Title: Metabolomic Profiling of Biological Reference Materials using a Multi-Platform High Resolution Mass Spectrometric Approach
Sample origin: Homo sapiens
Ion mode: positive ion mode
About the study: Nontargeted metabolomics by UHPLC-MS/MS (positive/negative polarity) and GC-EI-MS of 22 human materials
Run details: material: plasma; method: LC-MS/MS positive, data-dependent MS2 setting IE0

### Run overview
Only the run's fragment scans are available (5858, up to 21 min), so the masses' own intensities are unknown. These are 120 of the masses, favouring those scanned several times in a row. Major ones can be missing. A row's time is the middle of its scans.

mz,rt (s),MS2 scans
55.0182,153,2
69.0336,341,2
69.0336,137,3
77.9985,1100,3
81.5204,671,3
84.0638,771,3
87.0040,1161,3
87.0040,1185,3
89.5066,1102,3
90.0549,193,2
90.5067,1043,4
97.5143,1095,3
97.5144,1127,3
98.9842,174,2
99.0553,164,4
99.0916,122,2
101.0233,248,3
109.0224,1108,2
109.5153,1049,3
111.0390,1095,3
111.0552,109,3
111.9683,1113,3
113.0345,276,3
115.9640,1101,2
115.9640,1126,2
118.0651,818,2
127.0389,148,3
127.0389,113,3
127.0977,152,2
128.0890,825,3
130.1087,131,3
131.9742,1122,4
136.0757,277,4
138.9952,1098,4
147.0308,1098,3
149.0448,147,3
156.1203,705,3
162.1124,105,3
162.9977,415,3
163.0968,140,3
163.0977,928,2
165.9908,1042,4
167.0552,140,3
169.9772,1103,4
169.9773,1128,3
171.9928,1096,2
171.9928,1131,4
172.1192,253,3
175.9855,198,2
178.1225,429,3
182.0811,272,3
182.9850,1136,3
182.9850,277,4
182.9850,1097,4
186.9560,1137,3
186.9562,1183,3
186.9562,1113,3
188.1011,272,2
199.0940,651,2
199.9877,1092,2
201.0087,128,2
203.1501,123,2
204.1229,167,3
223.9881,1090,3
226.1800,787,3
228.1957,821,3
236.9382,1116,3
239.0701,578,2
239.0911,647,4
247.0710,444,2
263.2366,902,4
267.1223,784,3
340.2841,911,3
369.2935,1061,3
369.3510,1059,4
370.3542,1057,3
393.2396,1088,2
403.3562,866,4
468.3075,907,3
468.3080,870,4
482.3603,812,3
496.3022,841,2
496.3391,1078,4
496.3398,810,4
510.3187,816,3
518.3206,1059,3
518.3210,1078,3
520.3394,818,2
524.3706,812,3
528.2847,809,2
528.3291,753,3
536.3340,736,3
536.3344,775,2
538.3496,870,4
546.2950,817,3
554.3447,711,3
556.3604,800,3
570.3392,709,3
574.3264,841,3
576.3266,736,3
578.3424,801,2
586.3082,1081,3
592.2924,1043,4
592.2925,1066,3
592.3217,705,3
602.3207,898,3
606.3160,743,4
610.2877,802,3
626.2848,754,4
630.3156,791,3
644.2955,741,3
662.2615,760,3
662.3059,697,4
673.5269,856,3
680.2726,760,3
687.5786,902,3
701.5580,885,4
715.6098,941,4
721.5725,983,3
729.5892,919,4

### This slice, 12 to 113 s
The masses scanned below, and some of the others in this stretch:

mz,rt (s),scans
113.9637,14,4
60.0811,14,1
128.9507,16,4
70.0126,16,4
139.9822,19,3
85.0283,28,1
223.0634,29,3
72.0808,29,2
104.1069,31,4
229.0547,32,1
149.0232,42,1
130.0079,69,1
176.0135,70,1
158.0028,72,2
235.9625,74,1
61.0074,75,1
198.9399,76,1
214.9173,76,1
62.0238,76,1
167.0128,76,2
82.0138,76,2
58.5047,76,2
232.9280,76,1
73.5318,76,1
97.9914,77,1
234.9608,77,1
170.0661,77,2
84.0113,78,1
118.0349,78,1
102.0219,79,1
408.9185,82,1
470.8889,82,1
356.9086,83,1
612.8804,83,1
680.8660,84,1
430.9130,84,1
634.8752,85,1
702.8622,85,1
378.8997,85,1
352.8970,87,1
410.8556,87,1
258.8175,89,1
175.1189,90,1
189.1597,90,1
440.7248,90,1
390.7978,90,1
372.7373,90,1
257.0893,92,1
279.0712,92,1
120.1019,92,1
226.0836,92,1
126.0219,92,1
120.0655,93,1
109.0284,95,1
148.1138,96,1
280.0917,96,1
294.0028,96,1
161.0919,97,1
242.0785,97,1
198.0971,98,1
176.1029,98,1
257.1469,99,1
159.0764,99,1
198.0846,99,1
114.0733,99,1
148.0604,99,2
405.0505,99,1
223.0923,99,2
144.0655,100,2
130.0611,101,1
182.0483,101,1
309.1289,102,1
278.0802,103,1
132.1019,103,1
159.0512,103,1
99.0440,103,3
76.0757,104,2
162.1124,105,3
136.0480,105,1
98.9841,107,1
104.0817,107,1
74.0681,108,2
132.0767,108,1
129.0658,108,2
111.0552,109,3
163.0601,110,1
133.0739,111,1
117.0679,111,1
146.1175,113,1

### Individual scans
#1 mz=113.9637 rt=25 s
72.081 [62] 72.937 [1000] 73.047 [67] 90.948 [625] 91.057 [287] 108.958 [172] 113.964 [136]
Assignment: Probably not a sample metabolite as such: iron adduct ion, FeC2H4NO+.

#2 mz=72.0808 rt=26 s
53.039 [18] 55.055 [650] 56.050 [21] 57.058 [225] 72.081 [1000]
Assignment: Ion C4H10N+, likely [M+H]+ of C4H9N; structure open.
Assigned peaks:
  55.055: C4H7+
  72.081: C4H10N+ (precursor)
Possible structures (probability):
  Pyrrolidine, C1CCNC1 as [M+H]+, p=25%
  1-amino-2-methylpropan-2-ol, CC(C)(O)CN as [M+H-H2O]+, p=5%
  other, p=70%

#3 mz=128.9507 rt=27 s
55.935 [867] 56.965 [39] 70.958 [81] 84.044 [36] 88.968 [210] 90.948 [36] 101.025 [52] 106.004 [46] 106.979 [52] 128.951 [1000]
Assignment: Reads as inorganic or metal-containing ion.

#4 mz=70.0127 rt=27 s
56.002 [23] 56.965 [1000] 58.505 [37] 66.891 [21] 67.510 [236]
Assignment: Reads as inorganic or metal-containing ion. This scan alone may not settle the call.

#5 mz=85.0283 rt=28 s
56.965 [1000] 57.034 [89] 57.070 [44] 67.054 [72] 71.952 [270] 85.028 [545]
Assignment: Ion C4H5O2+, likely [M+H]+ of C4H4O2; structure open. Some main peaks are unassigned, so the spectrum may be mixed.

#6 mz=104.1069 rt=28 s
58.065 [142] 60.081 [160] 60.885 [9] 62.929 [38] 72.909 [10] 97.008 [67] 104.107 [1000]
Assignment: Tentatively Choline, C[N+](C)(C)CCO or a related isomer (C5H14NO, [M]+). Class: Organonitrogen compounds.
Assigned peaks:
  58.065: C3H8N+
  60.081: C3H10N+
  104.107: C5H14NO+ (precursor)
Possible structures for C5H14NO [M]+ (probability):
  Choline, C[N+](C)(C)CCO, p=46%
  other, p=54%

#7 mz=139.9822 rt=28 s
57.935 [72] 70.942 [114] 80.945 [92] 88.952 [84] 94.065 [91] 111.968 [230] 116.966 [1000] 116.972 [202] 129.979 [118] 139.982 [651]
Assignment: Reads as inorganic or metal-containing ion.

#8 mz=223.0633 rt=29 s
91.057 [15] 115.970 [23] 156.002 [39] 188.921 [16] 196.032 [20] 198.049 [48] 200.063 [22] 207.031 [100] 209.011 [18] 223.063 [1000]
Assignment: Reads as siloxane background ion.

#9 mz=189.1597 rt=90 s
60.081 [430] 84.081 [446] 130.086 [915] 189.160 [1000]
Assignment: Composition C9H21N2O2+; not identified further. Class: Carboxylic acids and derivatives.
Assigned peaks:
  60.081: C3H10N+
  84.081: C5H10N+
  130.086: C6H12NO2+
  189.160: C9H21N2O2+ (precursor)

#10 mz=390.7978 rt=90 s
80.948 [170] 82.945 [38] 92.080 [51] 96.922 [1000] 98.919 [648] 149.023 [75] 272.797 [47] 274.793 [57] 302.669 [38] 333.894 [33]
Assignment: Reads as inorganic or metal-containing ion.

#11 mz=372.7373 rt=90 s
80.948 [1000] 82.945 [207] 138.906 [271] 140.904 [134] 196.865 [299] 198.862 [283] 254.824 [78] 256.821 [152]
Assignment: Reads as inorganic or metal-containing ion.

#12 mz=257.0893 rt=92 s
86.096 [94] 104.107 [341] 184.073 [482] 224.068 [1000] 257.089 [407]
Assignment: Composition C7H18N2O6P+; not identified further. This ion alone may not settle the call.

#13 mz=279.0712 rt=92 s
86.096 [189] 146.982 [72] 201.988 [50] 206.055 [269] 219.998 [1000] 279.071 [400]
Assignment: Ion C7H17N2NaO6P+, likely [M+Na]+ of C7H17N2O6P; structure open.
Assigned peaks:
  86.096: C5H12N+
  146.982: C2H5NaO4P+
  206.055: C5H14NNaO4P+
  219.998: C4H8NNaO6P+
  279.071: C7H17N2NaO6P+ (precursor)
Possible structures for C7H17N2O6P [M+Na]+ (probability):
  C[N+](C)(C)CCOP(=O)([O-])OCC(=O)NO (in silico), p=10%
  other, p=90%

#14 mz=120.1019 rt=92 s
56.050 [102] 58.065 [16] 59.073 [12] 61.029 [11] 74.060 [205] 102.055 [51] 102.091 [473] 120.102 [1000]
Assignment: Composition C5H14NO2+; not identified further.
Assigned peaks:
  56.050: C3H6N+
  74.060: C3H8NO+
  102.091: C5H12NO+
  120.102: C5H14NO2+ (precursor)

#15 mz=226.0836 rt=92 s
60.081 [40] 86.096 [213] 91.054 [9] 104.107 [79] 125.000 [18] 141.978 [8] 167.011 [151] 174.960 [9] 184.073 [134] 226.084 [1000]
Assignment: Composition C7H17NO5P+; not identified further.
Assigned peaks:
  60.081: C3H10N+
  86.096: C5H12N+
  91.054: C7H7+
  104.107: C5H14NO+
  125.000: C2H6O4P+
  167.011: C4H8O5P+
  184.073: C5H15NO4P+
  226.084: C7H17NO5P+ (precursor)
Possible structures for C7H17NO5P [M]+ (probability):
  2-[acetyloxy(hydroxy)phosphoryl]oxyethyl-trimethylazanium, CC(=O)OP(=O)(O)OCC[N+](C)(C)C, p=10%
  2-[hydroxy(2-oxoethoxy)phosphoryl]oxyethyl-trimethylazanium, C[N+](C)(C)CCOP(=O)(O)OCC=O, p=7%
  other, p=83%

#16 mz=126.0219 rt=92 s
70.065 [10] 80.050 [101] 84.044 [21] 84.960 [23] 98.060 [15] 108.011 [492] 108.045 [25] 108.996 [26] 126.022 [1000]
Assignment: Likely Taurine, NCCS(=O)(=O)O (C2H7NO3S, [M+H]+). Class: Organic sulfonic acids and derivatives.
Assigned peaks:
  108.011: C2H6NO2S+
  108.996: C2H5O3S+
  126.022: C2H8NO3S+ (precursor)
Possible structures for C2H7NO3S [M+H]+ (probability):
  Taurine, NCCS(=O)(=O)O, p=84%
  other, p=16%

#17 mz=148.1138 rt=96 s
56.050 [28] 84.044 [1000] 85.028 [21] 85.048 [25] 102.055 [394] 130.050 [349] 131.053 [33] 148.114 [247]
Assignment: Unassigned.

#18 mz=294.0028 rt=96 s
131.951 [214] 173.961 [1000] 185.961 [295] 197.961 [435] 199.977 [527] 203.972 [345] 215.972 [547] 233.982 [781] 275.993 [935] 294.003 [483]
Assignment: Reads as inorganic or metal-containing ion.

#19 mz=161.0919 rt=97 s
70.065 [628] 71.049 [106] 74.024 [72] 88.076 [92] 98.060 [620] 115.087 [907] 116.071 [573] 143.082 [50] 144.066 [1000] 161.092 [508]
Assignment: Composition C6H13N2O3+; not identified further. Class: Carboxylic acids and derivatives.
Assigned peaks:
  70.065: C4H8N+
  71.049: C4H7O+
  74.024: C2H4NO2+
  88.076: C4H10NO+
  98.060: C5H8NO+
  115.087: C5H11N2O+
  116.071: C5H10NO2+
  143.082: C6H11N2O2+
  144.066: C6H10NO3+
  161.092: C6H13N2O3+ (precursor)
Possible structures for C6H12N2O3 [M+H]+ (probability):
  2-amino-5-formamidopentanoic acid, NC(CCCNC=O)C(=O)O, p=26%
  5-amino-2-formamidopentanoic acid, NCCCC(NC=O)C(=O)O, p=5%
  other, p=69%

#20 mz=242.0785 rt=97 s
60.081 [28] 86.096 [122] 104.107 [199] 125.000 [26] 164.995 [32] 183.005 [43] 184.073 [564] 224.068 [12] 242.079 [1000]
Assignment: Best ion formula, uncertain: C7H17NO6P+.
Assigned peaks:
  60.081: C3H10N+
  86.096: C5H12N+
  104.107: C5H14NO+
  125.000: C2H6O4P+
  164.995: C4H6O5P+
  183.005: C4H8O6P+
  184.073: C5H15NO4P+
  242.079: C7H17NO6P+ (precursor)
Possible structures for C7H17NO6P [M+H]+ (probability):
  C[N+](C)(C)CCOP(=O)(O)OCC(=O)O, p=38%
  other, p=62%

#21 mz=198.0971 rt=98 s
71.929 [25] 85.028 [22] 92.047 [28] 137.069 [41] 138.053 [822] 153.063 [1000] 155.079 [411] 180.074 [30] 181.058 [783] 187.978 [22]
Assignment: Best ion formula, uncertain: C6H16NO6+. This ion alone may not settle the call.

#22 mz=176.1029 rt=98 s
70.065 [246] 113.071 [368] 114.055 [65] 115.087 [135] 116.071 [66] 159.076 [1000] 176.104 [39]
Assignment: Level 2: Citrulline | C6H13N3O3 | [M+H]+ | NC(=O)NCCCC(N)C(=O)O. Belongs to Organic acids and derivatives > Carboxylic acids and derivatives.
Assigned peaks:
  70.065: C4H8N+
  113.071: C5H9N2O+
  114.055: C5H8NO2+
  115.087: C5H11N2O+
  116.071: C5H10NO2+ (*CCCC(N)C(=O)O)
  159.076: C6H11N2O3+
  176.104: C6H14N3O3+ (precursor)

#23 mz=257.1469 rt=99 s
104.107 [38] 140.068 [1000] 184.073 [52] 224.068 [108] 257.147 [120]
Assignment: Composition C10H22N2NaO4+; not identified further. Class: Carboxylic acids and derivatives.
Assigned peaks:
  140.068: C5H11NNaO2+
  257.147: C10H22N2NaO4+ (precursor)

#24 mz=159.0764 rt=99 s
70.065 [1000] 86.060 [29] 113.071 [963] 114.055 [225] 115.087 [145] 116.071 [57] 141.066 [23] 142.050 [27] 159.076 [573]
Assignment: Appears at about the same time as scan 22, and together they fit one molecule, C6H13N3O3, as [M+H]+ there and [M+H-NH3]+ here. That would make the ion C6H11N2O3+.
Assigned peaks:
  70.065: C4H8N+
  113.071: C5H9N2O+
  114.055: C5H8NO2+
  115.087: C5H11N2O+
  116.071: C5H10NO2+
  159.076: C6H11N2O3+ (precursor)

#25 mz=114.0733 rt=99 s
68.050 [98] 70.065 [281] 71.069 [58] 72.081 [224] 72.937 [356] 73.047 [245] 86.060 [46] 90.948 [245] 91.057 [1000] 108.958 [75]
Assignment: Unassigned.

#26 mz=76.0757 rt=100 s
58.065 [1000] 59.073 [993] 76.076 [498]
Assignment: Likely Trimethylamine N-oxide, C[N+](C)(C)[O-] (C3H9NO, [M+H]+). Class: Organonitrogen compounds.
Assigned peaks:
  58.065: C3H8N+
  76.076: C3H10NO+ (precursor)
Possible structures for C3H9NO [M+H]+ (probability):
  Trimethylamine N-oxide, C[N+](C)(C)[O-], p=90%
  other, p=10%

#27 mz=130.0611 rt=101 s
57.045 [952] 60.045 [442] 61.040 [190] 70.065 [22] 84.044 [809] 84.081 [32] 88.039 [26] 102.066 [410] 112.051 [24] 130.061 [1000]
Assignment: Ion C4H8N3O2+, likely [M+H]+ of C4H7N3O2; structure open.
Assigned peaks:
  57.045: C2H5N2+
  60.045: C2H6NO+
  102.066: C3H8N3O+
  130.061: C4H8N3O2+ (precursor)
Possible structures for C4H7N3O2 [M+H]+ (probability):
  2-amino-1-methylimidazole-4,5-diol, Cn1c(N)nc(O)c1O, p=50%
  5-hydroxy-2-methyliminoimidazolidin-4-one, CN=C1NC(=O)C(O)N1, p=4%
  other, p=46%

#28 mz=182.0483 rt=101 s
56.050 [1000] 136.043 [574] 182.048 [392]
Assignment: Likely methionine sulfone, CS(=O)(=O)CCC(N)C(=O)O or a close isomer (C5H11NO4S, [M+H]+). Class: Carboxylic acids and derivatives.
Assigned peaks:
  56.050: C3H6N+
  136.043: C4H10NO2S+
  182.048: C5H12NO4S+ (precursor)
Possible structures for C5H11NO4S [M+H]+ (probability):
  methionine sulfone, CS(=O)(=O)CCC(N)C(=O)O, p=47%
  other, p=53%

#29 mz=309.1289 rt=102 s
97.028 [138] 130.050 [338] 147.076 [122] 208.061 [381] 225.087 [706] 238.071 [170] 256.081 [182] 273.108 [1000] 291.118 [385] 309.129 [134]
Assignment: Ion C11H21N2O8+, likely [M+H]+ of C11H20N2O8; structure open. Class: Carboxylic acids and derivatives.
Assigned peaks:
  97.028: C5H5O2+
  130.050: C5H8NO3+
  147.076: C5H11N2O3+
  208.061: C10H10NO4+
  225.087: C10H13N2O4+
  238.071: C11H12NO5+
  256.081: C11H14NO6+
  273.108: C11H17N2O6+
  291.118: C11H19N2O7+
  309.129: C11H21N2O8+ (precursor)
Possible structures for C11H20N2O8 [M+H]+ (probability):
  NC(=O)CCC(NCC(=O)C(O)C(O)C(O)CO)C(=O)O, p=45%
  NC(=O)CCC(NC(C=O)C(O)C(O)C(O)CO)C(=O)O (in silico), p=3%
  other, p=52%

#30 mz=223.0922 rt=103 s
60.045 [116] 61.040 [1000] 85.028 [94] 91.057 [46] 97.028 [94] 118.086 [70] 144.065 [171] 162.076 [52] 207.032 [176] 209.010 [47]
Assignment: [M+H]+ of C7H14N2O6; best candidate, uncertain: NC(=O)NC1OC(CO)C(O)C(O)C1O. Class: Organooxygen compounds.
Assigned peaks:
  60.045: C2H6NO+
  85.028: C4H5O2+
  97.028: C5H5O2+
  118.086: C5H12NO2+
  144.065: C6H10NO3+
  162.076: C6H12NO4+
Possible structures for C7H14N2O6 [M+H]+ (probability):
  NC(=O)NC1OC(CO)C(O)C(O)C1O, p=56%
  other, p=44%

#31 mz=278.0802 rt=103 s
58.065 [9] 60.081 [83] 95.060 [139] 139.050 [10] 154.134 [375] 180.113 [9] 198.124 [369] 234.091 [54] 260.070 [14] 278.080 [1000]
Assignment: Ion C9H16N3O5S+, likely [M]+ of C9H16N3O5S; structure open. Class: Carboxylic acids and derivatives.
Assigned peaks:
  60.081: C3H10N+
  95.060: C5H7N2+
  154.134: C8H16N3+
  198.124: C9H16N3O2+
  234.091: C8H16N3O3S+
  278.080: C9H16N3O5S+ (precursor)
Possible structures (probability):
  C[N+](C)(C)C(Cc1cnc(S(=O)(=O)O)[nH]1)C(=O)[O-] as [M]+, p=15%
  C[N+](C)(C)C(Cc1cn(S(=O)(=O)O)cn1)C(=O)O as [M]+ (in silico), p=9%
  other, p=76%

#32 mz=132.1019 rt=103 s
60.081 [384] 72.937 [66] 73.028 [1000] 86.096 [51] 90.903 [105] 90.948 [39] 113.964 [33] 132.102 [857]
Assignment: Composition C6H14NO2+; not identified further. Class: Organonitrogen compounds.
Assigned peaks:
  60.081: C3H10N+
  73.028: C3H5O2+
  86.096: C5H12N+
  132.102: C6H14NO2+ (precursor)
Possible structures for C6H14NO2 [M]+ (probability):
  2-formyloxyethyl(trimethyl)azanium, C[N+](C)(C)CCOC=O, p=46%
  other, p=54%

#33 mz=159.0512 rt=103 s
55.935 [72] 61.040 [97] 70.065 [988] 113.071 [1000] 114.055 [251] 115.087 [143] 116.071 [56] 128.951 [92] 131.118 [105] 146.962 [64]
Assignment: Ion C4H7N4O3+, likely [M+H]+ of C4H6N4O3; structure open. Some main peaks are unassigned, so the spectrum may be mixed.

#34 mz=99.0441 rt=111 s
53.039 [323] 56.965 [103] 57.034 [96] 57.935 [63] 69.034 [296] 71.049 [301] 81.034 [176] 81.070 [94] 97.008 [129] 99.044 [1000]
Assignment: Composition C5H7O2+; not identified further. May be an in-source fragment.
Assigned peaks:
  53.039: C4H5+
  57.034: C3H5O+
  69.034: C4H5O+
  71.049: C4H7O+
  81.034: C5H5O+
  99.044: C5H7O2+ (precursor)

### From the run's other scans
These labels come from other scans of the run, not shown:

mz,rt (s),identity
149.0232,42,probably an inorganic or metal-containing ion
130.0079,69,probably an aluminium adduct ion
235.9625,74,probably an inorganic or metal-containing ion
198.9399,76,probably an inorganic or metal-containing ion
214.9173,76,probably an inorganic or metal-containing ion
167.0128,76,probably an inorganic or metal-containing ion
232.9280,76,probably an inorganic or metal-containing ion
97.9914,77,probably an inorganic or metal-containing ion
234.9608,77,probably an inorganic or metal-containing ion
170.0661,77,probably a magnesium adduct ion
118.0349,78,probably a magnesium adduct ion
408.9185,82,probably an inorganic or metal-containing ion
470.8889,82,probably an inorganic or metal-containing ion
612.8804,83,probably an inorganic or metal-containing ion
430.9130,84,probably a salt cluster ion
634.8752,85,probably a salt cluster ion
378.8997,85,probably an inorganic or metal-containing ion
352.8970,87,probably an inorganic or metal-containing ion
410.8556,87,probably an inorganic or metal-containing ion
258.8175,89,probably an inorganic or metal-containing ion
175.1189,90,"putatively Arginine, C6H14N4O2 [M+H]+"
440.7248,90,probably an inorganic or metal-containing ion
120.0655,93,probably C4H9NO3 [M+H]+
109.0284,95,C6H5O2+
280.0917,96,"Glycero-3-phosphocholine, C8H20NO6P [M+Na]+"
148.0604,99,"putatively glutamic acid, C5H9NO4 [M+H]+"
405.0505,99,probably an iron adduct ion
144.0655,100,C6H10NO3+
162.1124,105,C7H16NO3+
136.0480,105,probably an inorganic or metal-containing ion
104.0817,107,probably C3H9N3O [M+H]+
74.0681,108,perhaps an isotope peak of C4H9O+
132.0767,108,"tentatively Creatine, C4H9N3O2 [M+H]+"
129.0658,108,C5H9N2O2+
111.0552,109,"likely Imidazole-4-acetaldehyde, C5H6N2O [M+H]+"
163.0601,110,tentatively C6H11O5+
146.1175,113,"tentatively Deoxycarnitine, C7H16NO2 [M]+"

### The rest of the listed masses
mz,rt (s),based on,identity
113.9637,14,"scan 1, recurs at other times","probably an iron adduct ion (perhaps background, or a peak's tail)"
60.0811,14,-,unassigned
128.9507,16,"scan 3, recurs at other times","probably an inorganic or metal-containing ion (perhaps background, or a peak's tail)"
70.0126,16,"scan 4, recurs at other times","probably an inorganic or metal-containing ion (perhaps background, or a peak's tail)"
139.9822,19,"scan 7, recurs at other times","probably an inorganic or metal-containing ion (perhaps background, or a peak's tail)"
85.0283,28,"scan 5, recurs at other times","probably C4H4O2 [M+H]+ (the spectrum may be mixed) (perhaps background, or a peak's tail)"
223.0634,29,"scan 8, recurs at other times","probably a siloxane background ion (perhaps background, or a peak's tail)"
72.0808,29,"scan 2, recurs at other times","probably C4H9N [M+H]+ (perhaps background, or a peak's tail)"
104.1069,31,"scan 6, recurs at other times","tentatively Choline or an isomer, C5H14NO [M]+ (perhaps background, or a peak's tail)"
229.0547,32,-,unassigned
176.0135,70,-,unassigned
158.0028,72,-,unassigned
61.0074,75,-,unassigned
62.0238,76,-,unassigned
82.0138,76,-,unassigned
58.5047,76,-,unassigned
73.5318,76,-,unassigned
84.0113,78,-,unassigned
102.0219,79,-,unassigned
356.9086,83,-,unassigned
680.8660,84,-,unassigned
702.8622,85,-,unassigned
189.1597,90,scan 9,C9H21N2O2+
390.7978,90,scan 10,probably an inorganic or metal-containing ion
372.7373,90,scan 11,probably an inorganic or metal-containing ion
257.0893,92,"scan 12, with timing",probably [M+H]+ of the molecule that gives 279.0712 (C7H17N2O6P)
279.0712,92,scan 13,probably C7H17N2O6P [M+Na]+
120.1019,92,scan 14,C5H14NO2+
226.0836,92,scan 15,C7H17NO5P+
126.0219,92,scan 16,"likely Taurine, C2H7NO3S [M+H]+"
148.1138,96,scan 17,unassigned
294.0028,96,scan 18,probably an inorganic or metal-containing ion
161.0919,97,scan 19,C6H13N2O3+
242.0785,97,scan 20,tentatively C7H17NO6P+
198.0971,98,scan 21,tentatively C6H16NO6+
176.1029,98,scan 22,"putatively Citrulline, C6H13N3O3 [M+H]+"
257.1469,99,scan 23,C10H22N2NaO4+
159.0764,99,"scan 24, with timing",probably [M+H-NH3]+ of the molecule that gives 176.1029 (putatively Citrulline)
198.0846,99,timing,probably [M+Na]+ of the molecule that gives 176.1029 (putatively Citrulline)
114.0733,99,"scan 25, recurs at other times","unassigned (perhaps background, or a peak's tail)"
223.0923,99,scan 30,"tentatively NC(=O)NC1OC(CO)C(O)C(O)C1O, C7H14N2O6 [M+H]+"
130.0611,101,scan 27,probably C4H7N3O2 [M+H]+
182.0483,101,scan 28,"likely methionine sulfone or an isomer, C5H11NO4S [M+H]+"
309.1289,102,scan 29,probably C11H20N2O8 [M+H]+
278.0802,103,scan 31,probably C9H16N3O5S [M]+
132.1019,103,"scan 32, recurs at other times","C6H14NO2+ (perhaps background, or a peak's tail)"
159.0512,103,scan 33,probably C4H6N4O3 [M+H]+ (the spectrum may be mixed)
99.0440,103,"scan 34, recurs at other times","C5H7O2+ (perhaps background, or a peak's tail)"
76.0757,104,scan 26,"likely Trimethylamine N-oxide, C3H9NO [M+H]+"
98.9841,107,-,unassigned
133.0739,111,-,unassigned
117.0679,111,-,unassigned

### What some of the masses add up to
- At 92 s, 2 masses probably come from one molecule, C7H17N2O6P: 279.0712 [M+Na]+ and 257.0893 [M+H]+.
- At 98 s, 3 masses probably come from one molecule, putatively Citrulline (C6H13N3O3): 176.1029 [M+H]+, 198.0846 [M+Na]+ and 159.0764 [M+H-NH3]+.